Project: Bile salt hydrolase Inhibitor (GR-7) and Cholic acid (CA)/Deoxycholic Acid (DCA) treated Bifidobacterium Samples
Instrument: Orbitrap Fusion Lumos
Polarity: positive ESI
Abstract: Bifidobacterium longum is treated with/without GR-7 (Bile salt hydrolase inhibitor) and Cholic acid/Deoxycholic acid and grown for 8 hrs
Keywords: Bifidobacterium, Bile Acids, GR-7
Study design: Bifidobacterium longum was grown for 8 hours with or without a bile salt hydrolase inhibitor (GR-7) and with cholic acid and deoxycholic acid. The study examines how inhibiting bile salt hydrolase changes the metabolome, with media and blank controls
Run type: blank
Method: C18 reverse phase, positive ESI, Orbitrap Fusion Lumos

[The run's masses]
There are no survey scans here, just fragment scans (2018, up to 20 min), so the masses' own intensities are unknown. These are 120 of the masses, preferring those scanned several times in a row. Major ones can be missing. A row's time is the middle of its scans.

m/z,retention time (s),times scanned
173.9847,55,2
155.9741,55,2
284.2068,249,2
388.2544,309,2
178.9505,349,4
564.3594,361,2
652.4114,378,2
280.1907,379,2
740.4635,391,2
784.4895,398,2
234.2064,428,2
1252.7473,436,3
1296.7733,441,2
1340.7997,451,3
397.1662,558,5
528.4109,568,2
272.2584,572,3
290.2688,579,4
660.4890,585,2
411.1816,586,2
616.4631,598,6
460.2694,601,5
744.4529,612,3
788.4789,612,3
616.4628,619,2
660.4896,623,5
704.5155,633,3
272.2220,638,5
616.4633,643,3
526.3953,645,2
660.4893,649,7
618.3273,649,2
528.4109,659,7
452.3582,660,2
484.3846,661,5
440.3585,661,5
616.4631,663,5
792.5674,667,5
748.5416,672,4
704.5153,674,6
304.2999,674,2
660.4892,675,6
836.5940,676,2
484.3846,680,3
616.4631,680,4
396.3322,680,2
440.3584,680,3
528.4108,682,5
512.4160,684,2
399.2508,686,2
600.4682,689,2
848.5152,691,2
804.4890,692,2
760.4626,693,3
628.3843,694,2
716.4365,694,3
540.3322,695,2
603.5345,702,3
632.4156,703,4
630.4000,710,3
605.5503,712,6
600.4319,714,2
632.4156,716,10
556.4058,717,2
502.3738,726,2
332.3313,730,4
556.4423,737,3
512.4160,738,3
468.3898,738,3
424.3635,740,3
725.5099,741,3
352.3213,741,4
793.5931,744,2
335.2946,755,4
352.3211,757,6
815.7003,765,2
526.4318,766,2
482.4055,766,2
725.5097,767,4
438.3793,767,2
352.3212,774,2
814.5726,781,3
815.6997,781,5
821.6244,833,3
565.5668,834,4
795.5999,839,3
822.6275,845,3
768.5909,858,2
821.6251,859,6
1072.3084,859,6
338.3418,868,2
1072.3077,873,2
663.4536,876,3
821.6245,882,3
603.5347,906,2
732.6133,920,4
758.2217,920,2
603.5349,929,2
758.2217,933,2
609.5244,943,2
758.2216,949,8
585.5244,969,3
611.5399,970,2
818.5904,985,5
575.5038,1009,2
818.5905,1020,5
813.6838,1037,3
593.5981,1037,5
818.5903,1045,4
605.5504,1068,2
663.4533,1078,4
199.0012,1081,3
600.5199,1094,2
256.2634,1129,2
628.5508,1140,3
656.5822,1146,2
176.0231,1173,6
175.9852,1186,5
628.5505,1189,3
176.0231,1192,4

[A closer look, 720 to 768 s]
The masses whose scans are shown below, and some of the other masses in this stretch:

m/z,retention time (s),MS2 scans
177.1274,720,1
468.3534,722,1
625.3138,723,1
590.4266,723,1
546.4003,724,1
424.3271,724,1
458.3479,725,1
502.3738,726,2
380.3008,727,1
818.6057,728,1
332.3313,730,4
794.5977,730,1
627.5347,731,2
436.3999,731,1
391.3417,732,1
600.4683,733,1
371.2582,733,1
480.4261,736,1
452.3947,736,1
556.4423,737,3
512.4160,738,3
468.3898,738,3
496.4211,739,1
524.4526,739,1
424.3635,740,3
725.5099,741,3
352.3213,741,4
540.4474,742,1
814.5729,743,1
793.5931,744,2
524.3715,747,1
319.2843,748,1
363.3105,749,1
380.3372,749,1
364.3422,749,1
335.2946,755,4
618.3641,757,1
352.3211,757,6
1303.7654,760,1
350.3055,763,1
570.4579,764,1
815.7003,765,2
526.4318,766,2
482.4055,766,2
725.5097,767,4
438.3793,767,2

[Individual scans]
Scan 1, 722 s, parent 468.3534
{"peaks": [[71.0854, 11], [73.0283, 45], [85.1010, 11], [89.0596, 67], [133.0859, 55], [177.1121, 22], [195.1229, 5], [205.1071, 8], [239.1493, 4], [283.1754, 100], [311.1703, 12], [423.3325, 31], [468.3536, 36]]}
Likely formula C23H46O8 ([M+NH4]+, ion C23H50NO8+). Estimated probability 0.79.
Ranked candidates for C23H46O8 [M+NH4]+: 0.19 CCCCCCCCCCOCCOCCOCCOCCOCCOCCOC=O (in silico) | 0.81 none of these
Annotated peaks: 71.0854: C5H11+ | 73.0283: C3H5O2+ | 85.1010: C6H13+ | 89.0596: C4H9O2+ | 133.0859: C6H13O3+ | 177.1121: C8H17O4+ | 195.1229: C8H19O5+ | 205.1071: C9H17O5+ | 239.1493: C10H23O6+ | 283.1754: C12H27O7+ (C11H23NO lost) | 311.1703: C13H27O8+ (C10H23N lost) | 423.3325: C22H47O7+ (CH3NO lost) | 468.3536: C23H50NO8+ precursor

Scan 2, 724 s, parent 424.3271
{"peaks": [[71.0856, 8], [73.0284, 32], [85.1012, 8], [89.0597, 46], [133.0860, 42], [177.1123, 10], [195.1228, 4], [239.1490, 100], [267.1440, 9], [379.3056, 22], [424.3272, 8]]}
Likely formula C21H42O7 ([M+NH4]+, ion C21H46NO7+). Estimated probability 0.79. Class: Carboxylic acids and derivatives.
Ranked candidates for C21H42O7 [M+NH4]+: 0.17 CCCCCCCCCCOCCOCCOCCOCCOCCOC=O (in silico) | 0.83 none of these
Annotated peaks: 71.0856: C5H11+ | 73.0284: C3H5O2+ | 85.1012: C6H13+ | 89.0597: C4H9O2+ | 133.0860: C6H13O3+ | 177.1123: C8H17O4+ | 195.1228: C8H19O5+ | 239.1490: C10H23O6+ (C11H23NO lost) | 267.1440: C11H23O7+ (C10H23N lost) | 379.3056: C20H43O6+ (CH3NO lost) | 424.3272: C21H46NO7+ precursor

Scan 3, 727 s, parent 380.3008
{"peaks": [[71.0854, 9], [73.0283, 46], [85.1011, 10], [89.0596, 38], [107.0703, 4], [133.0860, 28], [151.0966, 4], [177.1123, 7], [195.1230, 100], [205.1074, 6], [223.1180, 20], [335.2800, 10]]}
Likely formula C19H38O6 ([M+NH4]+, ion C19H42NO6+). Estimated probability 0.95. Class: Carboxylic acids and derivatives.
Ranked candidates for C19H38O6 [M+NH4]+: 0.18 CCCCCCCCCCOCCOCCOCCOCCOC=O (in silico) | 0.82 none of these
Annotated peaks: 71.0854: C5H11+ | 73.0283: C3H5O2+ | 85.1011: C6H13+ | 89.0596: C4H9O2+ | 107.0703: C4H11O3+ | 133.0860: C6H13O3+ | 151.0966: C6H15O4+ | 177.1123: C8H17O4+ | 195.1230: C8H19O5+ (C11H23NO lost) | 205.1074: C9H17O5+ | 223.1180: C9H19O6+ (C10H23N lost)

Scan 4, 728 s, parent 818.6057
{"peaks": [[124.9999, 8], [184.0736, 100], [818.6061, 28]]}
ether phosphatidylcholine; PC O-40:7; C48H84NO7P; [M+H]+.
Annotated peaks: 124.9999: C2H6O4P+ | 184.0736: C5H15NO4P+ | 818.6061: C48H85NO7P+ precursor

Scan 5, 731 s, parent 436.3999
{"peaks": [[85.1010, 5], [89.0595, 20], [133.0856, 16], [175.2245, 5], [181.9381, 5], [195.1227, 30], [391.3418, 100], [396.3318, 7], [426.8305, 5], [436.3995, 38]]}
Tentatively 2-[2-[2-(2-hexadecoxyethoxy)ethoxy]ethoxy]ethanol, CCCCCCCCCCCCCCCCOCCOCCOCCOCCO or a related isomer (C24H50O5, [M+NH4]+). Estimated probability 0.56. Class: Organooxygen compounds.
Annotated peaks: 85.1010: C6H13+ | 195.1227: C8H19O5+ | 391.3418: C22H47O5+ (C2H7N lost) | 436.3995: C24H54NO5+ precursor

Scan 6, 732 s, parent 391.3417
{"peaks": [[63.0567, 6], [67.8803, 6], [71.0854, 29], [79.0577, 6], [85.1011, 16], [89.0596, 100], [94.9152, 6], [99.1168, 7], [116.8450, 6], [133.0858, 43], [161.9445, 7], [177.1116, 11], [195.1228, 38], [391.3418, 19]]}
Composition C22H47O5+; not identified further. Estimated probability 1.00. Class: Organooxygen compounds.
Annotated peaks: 71.0854: C5H11+ | 85.1011: C6H13+ | 99.1168: C7H15+ | 195.1228: C8H19O5+ (C14H28 lost) | 391.3418: C22H47O5+ precursor

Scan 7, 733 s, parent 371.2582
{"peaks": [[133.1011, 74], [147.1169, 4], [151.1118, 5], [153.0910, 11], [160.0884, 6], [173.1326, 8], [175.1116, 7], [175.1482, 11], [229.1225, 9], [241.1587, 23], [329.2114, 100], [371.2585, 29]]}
Composition C24H35O3+; not identified further. Estimated probability 0.95.
Annotated peaks: 133.1011: C10H13+ | 147.1169: C11H15+ | 151.1118: C10H15O+ | 153.0910: C9H13O2+ | 173.1326: C13H17+ (C11H18O3 lost) | 175.1116: C12H15O+ (C12H20O2 lost) | 175.1482: C13H19+ (C11H16O3 lost) | 229.1225: C15H17O2+ (C9H18O lost) | 241.1587: C17H21O+ (C7H14O2 lost) | 329.2114: C21H29O3+ (C3H6 lost) | 371.2585: C24H35O3+ precursor

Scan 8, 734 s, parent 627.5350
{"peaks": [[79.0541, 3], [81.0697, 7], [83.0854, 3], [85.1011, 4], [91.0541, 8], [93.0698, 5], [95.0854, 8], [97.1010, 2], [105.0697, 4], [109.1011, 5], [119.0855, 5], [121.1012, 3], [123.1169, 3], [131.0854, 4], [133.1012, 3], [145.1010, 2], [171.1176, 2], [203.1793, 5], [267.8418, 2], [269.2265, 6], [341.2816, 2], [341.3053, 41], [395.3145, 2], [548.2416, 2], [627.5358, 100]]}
Tentative composition C41H71O4+. Estimated probability 0.51.
Annotated peaks: 79.0541: C6H7+ | 81.0697: C6H9+ | 83.0854: C6H11+ | 85.1011: C6H13+ | 91.0541: C7H7+ | 93.0698: C7H9+ | 95.0854: C7H11+ | 97.1010: C7H13+ | 105.0697: C8H9+ | 109.1011: C8H13+ | 119.0855: C9H11+ | 121.1012: C9H13+ | 123.1169: C9H15+ | 131.0854: C10H11+ | 133.1012: C10H13+ | 145.1010: C11H13+ | 171.1176: C13H15+ | 203.1793: C15H23+ | 269.2265: C20H29+ | 341.3053: C21H41O3+ | 395.3145: C24H43O4+ | 627.5358: C41H71O4+ precursor

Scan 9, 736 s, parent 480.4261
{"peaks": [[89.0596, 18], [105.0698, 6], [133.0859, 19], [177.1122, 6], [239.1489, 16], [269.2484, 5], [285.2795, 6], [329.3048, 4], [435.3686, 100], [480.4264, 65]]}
Tentatively 2-[2-[2-[2-(2-hexadecoxyethoxy)ethoxy]ethoxy]ethoxy]ethanol, CCCCCCCCCCCCCCCCOCCOCCOCCOCCOCCO or a related isomer (C26H54O6, [M+NH4]+). Estimated probability 0.50.
Ranked candidates for C26H54O6 [M+NH4]+: 0.34 2-[2-[2-[2-(2-hexadecoxyethoxy)ethoxy]ethoxy]ethoxy]ethanol, CCCCCCCCCCCCCCCCOCCOCCOCCOCCOCCO | 0.03 CCCCCCCCC(CCCCCC)COCCOCCOCCOCCOCCO | 0.63 none of these
Annotated peaks: 105.0698: C8H9+ | 239.1489: C10H23O6+ | 435.3686: C24H51O6+ (C2H7N lost) | 480.4264: C26H58NO6+ precursor

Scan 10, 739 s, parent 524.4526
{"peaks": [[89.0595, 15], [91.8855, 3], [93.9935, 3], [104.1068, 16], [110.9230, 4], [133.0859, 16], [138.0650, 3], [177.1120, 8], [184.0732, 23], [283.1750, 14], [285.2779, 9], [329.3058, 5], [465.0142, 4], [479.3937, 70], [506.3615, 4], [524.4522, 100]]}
Losses from the precursor: C2H7N to 479.3937. By mass alone: 133.0859 C6H13O3+, 104.1068 C5H14NO+, 89.0595 C4H9O2+. No formula scored well. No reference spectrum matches.

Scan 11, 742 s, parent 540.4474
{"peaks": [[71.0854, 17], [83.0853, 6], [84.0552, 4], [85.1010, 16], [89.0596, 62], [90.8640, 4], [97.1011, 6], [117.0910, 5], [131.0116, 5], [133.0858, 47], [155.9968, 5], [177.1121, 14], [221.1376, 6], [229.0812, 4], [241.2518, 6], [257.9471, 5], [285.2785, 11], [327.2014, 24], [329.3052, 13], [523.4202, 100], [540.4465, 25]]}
Likely formula C28H58O8 ([M+NH4]+, ion C28H62NO8+). Estimated probability 0.94. Class: Organooxygen compounds.
Ranked candidates for C28H58O8 [M+NH4]+: 0.52 CCCCCCCCCCCCCCOCCOCCOCCOCCOCCOCCOCCO | 0.48 none of these
Annotated peaks: 71.0854: C5H11+ | 83.0853: C6H11+ | 85.1010: C6H13+ | 97.1011: C7H13+ | 117.0910: C6H13O2+ | 241.2518: C16H33O+ | 285.2785: C18H37O2+ | 327.2014: C14H31O8+ | 523.4202: C28H59O8+ (NH3 lost) | 540.4465: C28H62NO8+ precursor

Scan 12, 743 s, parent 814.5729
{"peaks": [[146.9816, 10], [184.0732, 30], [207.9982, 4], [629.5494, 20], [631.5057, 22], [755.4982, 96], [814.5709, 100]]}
Likely formula C46H82NO7P ([M+Na]+, ion C46H82NNaO7P+). Estimated probability 0.80. Class: Glycerophospholipids.
Annotated peaks: 146.9816: C2H5NaO4P+ | 207.9982: C3H8NNaO6P+ | 755.4982: C43H73NaO7P+ (C3H9N lost) | 814.5709: C46H82NNaO7P+ precursor

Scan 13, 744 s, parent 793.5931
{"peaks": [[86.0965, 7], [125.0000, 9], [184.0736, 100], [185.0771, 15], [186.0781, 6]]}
Probably PC O-38:6, C46H82NO7P, as [M+H]+. What was isolated is the M+1 isotope of that ion. Estimated probability 0.83.

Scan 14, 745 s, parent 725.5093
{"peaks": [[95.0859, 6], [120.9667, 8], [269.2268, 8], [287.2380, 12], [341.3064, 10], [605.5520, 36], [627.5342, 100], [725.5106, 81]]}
Tentative composition C39H75NaO8P+.

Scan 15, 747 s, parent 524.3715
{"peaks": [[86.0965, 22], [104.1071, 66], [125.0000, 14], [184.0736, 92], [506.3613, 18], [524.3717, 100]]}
Fragments are those of a lysophosphatidylcholine. Mass fits LPC 18:0, C26H54NO7P, as [M+H]+. Branching and the place of the chain on the backbone are not determined.
Annotated peaks: 86.0965: C5H12N+ | 104.1071: C5H14NO+ | 125.0000: C2H6O4P+ | 184.0736: C5H15NO4P+ | 506.3613: C26H53NO6P+ (H2O lost) | 524.3717: C26H55NO7P+ precursor

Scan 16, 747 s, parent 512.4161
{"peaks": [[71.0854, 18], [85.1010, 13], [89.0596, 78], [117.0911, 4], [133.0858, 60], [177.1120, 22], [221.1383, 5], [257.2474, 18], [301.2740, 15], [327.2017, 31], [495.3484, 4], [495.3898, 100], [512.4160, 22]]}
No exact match. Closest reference: Polidocanol, CCCCCCCCCCCCOCCOCCOCCOCCOCCOCCOCCOCCOCCO ([M+NH4]+ 600.4681), shifted by -88.0524 (-C4H8O2). So [M+NH4]+ of C26H54O8. The formula is firmer than the structure.
Annotated peaks: 71.0854: C5H11+ | 85.1010: C6H13+ | 89.0596: C4H9O2+ | 117.0911: C6H13O2+ | 133.0858: C6H13O3+ | 177.1120: C8H17O4+ | 221.1383: C10H21O5+ | 257.2474: C16H33O2+ | 327.2017: C14H31O8+ (C12H27N lost) | 495.3898: C26H55O8+ (NH3 lost) | 512.4160: C26H58NO8+ precursor

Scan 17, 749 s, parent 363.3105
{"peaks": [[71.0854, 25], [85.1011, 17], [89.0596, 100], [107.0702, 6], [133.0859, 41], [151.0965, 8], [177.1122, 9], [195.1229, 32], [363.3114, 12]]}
Composition C20H43O5+; not identified further. Estimated probability 1.00. Class: Organooxygen compounds.
Annotated peaks: 71.0854: C5H11+ | 85.1011: C6H13+ | 107.0702: C4H11O3+ | 151.0965: C6H15O4+ | 195.1229: C8H19O5+ (C12H24 lost) | 363.3114: C20H43O5+ precursor

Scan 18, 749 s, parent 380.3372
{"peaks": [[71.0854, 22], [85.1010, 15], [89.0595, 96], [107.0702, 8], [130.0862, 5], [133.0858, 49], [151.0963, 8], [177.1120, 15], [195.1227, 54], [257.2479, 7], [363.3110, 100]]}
Likely 3,6,9,12-Tetraoxatetracosan-1-ol, CCCCCCCCCCCCOCCOCCOCCOCCO or a close isomer (C20H42O5, [M+NH4]+). Estimated probability 0.82. Class: Organooxygen compounds.
Annotated peaks: 71.0854: C5H11+ | 85.1010: C6H13+ | 107.0702: C4H11O3+ | 151.0963: C6H15O4+ | 195.1227: C8H19O5+ (C12H27N lost) | 363.3110: C20H43O5+ (NH3 lost)

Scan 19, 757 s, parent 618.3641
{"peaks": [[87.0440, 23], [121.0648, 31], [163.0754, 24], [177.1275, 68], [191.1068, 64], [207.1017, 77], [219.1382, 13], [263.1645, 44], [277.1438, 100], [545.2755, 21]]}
Likely formula C34H48O9 ([M+NH4]+, ion C34H52NO9+). Estimated probability 0.93.
Annotated peaks: 87.0440: C4H7O2+ | 121.0648: C8H9O+ | 163.0754: C10H11O2+ | 177.1275: C12H17O+ | 191.1068: C12H15O2+ | 207.1017: C12H15O3+ | 219.1382: C14H19O2+ | 263.1645: C16H23O3+ | 277.1438: C16H21O4+ | 545.2755: C30H41O9+ (C4H11N lost)

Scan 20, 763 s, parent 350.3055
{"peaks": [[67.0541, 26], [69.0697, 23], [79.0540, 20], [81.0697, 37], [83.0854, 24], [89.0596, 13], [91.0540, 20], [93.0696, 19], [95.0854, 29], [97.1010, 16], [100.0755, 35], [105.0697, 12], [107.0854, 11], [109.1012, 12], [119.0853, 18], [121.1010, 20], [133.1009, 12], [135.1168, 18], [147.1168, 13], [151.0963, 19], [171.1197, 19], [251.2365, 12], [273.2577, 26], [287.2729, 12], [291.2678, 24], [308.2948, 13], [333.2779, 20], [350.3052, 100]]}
Likely formula C22H39NO2 ([M+H]+, ion C22H40NO2+). Estimated probability 0.72.
Annotated peaks: 67.0541: C5H7+ | 69.0697: C5H9+ | 79.0540: C6H7+ | 81.0697: C6H9+ | 83.0854: C6H11+ | 91.0540: C7H7+ | 93.0696: C7H9+ | 95.0854: C7H11+ | 97.1010: C7H13+ | 100.0755: C5H10NO+ | 105.0697: C8H9+ | 107.0854: C8H11+ | 109.1012: C8H13+ | 119.0853: C9H11+ | 121.1010: C9H13+ | 133.1009: C10H13+ | 135.1168: C10H15+ | 147.1168: C11H15+ | 251.2365: C17H31O+ (C5H9NO lost) | 273.2577: C20H33+ (C2H7NO2 lost) | 287.2729: C21H35+ (CH5NO2 lost) | 291.2678: C20H35O+ (C2H5NO lost) | 308.2948: C20H38NO+ (C2H2O lost) | 333.2779: C22H37O2+ (NH3 lost) | 350.3052: C22H40NO2+ precursor

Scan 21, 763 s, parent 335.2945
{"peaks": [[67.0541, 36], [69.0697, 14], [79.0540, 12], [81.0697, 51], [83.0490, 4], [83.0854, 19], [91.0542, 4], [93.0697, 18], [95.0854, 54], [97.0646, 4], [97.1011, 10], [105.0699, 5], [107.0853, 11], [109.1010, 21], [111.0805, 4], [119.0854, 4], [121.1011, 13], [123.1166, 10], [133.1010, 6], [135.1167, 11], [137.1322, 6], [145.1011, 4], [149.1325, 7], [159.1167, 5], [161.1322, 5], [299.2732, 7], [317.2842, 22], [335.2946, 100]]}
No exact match. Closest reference: FA 18:2;O ([M+H-H2O]+ 279.2319), shifted by +56.0626 (+C4H8). That gives C22H39O2+. Reads as C4H8 more (longer chain). The link is tentative.
Annotated peaks: 67.0541: C5H7+ | 69.0697: C5H9+ | 79.0540: C6H7+ | 81.0697: C6H9+ | 83.0490: C5H7O+ | 83.0854: C6H11+ | 91.0542: C7H7+ | 93.0697: C7H9+ | 95.0854: C7H11+ | 97.0646: C6H9O+ | 97.1011: C7H13+ | 105.0699: C8H9+ | 107.0853: C8H11+ | 109.1010: C8H13+ | 111.0805: C7H11O+ | 119.0854: C9H11+ | 121.1011: C9H13+ | 123.1166: C9H15+ | 133.1010: C10H13+ | 135.1167: C10H15+ | 137.1322: C10H17+ (C12H22O2 lost) | 145.1011: C11H13+ | 149.1325: C11H17+ (C11H22O2 lost) | 159.1167: C12H15+ | 161.1322: C12H17+ (C10H22O2 lost) | 317.2842: C22H37O+ (H2O lost) | 335.2946: C22H39O2+ precursor

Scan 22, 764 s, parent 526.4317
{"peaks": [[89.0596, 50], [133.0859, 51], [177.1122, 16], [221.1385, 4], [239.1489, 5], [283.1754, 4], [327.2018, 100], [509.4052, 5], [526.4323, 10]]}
Likely formula C27H56O8 ([M+NH4]+, ion C27H60NO8+). Estimated probability 0.90. Class: Organooxygen compounds.
Annotated peaks: 239.1489: C10H23O6+ | 283.1754: C12H27O7+ | 327.2018: C14H31O8+ (C13H29N lost) | 509.4052: C27H57O8+ (NH3 lost) | 526.4323: C27H60NO8+ precursor

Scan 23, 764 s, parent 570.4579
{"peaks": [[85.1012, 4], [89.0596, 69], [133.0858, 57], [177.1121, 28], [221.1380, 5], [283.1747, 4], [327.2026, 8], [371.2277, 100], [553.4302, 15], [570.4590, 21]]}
Likely formula C29H60O9 ([M+NH4]+, ion C29H64NO9+). Estimated probability 0.93.
Ranked candidates for C29H60O9 [M+NH4]+: 0.23 CCCCCCCCCCCC(C)OCCOCCOCCOCCOCCOCCOCCOCCO | 0.06 CCCCCCCCCCCCCOCCOCCOCCOCCOCCOCCOCCOCCO | 0.03 CCCCCCC(CCCCCC)OCCOCCOCCOCCOCCOCCOCCOCCO (in silico) | 0.68 none of these
Annotated peaks: 85.1012: C6H13+ | 89.0596: C4H9O2+ | 133.0858: C6H13O3+ | 177.1121: C8H17O4+ | 221.1380: C10H21O5+ | 283.1747: C12H27O7+ | 371.2277: C16H35O9+ (C13H29N lost) | 553.4302: C29H61O9+ (NH3 lost) | 570.4590: C29H64NO9+ precursor

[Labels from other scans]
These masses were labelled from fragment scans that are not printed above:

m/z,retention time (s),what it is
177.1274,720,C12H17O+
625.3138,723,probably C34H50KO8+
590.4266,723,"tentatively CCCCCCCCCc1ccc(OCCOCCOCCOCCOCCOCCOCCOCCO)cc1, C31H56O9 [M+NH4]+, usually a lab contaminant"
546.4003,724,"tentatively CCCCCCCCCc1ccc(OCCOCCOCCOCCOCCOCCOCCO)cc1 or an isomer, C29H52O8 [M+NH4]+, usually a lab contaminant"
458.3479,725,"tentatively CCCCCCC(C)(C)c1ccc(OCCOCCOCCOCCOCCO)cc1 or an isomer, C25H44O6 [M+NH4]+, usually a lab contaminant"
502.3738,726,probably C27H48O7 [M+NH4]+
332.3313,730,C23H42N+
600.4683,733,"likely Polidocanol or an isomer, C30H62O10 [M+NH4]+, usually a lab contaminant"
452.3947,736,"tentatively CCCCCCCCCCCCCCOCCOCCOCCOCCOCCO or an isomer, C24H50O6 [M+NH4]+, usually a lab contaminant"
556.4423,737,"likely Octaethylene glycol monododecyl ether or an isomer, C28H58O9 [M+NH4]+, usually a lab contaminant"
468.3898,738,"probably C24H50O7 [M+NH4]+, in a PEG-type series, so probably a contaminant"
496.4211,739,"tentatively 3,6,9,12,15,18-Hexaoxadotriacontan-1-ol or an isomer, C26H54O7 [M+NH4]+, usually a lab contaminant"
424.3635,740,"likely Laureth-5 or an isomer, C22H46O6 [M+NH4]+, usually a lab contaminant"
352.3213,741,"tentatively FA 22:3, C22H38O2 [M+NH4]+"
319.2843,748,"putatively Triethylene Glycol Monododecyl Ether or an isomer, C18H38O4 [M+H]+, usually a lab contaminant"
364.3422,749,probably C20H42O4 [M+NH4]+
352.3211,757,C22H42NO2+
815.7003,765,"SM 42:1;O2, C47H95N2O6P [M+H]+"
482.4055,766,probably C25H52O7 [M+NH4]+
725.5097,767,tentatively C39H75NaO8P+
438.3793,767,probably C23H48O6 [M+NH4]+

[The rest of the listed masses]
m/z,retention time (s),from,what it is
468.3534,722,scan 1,"probably C23H46O8 [M+NH4]+, in a PEG-type series, so probably a contaminant"
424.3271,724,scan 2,"probably C21H42O7 [M+NH4]+, in a PEG-type series, so probably a contaminant"
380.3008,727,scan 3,"probably C19H38O6 [M+NH4]+, in a PEG-type series, so probably a contaminant"
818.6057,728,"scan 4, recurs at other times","PC O-40:7, C48H84NO7P [M+H]+ (perhaps background, or a peak's tail)"
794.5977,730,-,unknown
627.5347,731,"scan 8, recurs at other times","tentatively C41H71O4+ (perhaps background, or a peak's tail)"
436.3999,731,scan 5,"tentatively 2-[2-[2-(2-hexadecoxyethoxy)ethoxy]ethoxy]ethanol or an isomer, C24H50O5 [M+NH4]+, usually a lab contaminant"
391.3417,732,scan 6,C22H47O5+
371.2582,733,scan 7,C24H35O3+
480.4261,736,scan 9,"tentatively 2-[2-[2-[2-(2-hexadecoxyethoxy)ethoxy]ethoxy]ethoxy]ethanol or an isomer, C26H54O6 [M+NH4]+, usually a lab contaminant"
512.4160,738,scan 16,"probably C26H54O8 [M+NH4]+, in a PEG-type series, so probably a contaminant"
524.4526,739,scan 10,unknown
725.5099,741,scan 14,tentatively C39H75NaO8P+
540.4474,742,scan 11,probably C28H58O8 [M+NH4]+
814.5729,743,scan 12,probably C46H82NO7P [M+Na]+
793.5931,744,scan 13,perhaps an isotope peak of C46H83NO7P+
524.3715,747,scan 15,"LPC 18:0, C26H54NO7P [M+H]+"
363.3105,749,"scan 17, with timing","probably [M+H]+ of the molecule that gives 380.3372 (likely 3,6,9,12-Tetraoxatetracosan-1-ol or an isomer), usually a lab contaminant"
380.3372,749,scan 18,"likely 3,6,9,12-Tetraoxatetracosan-1-ol or an isomer, C20H42O5 [M+NH4]+, usually a lab contaminant"
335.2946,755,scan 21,C22H39O2+
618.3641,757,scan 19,probably C34H48O9 [M+NH4]+
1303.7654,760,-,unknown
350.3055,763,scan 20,probably C22H39NO2 [M+H]+
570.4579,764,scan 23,probably C29H60O9 [M+NH4]+
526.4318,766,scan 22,probably C27H56O8 [M+NH4]+

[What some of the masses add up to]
- At 749 s, 2 masses probably come from one molecule, likely 3,6,9,12-Tetraoxatetracosan-1-ol or an isomer (C20H42O5), usually a lab contaminant: 380.3372 [M+NH4]+ and 363.3105 [M+H]+.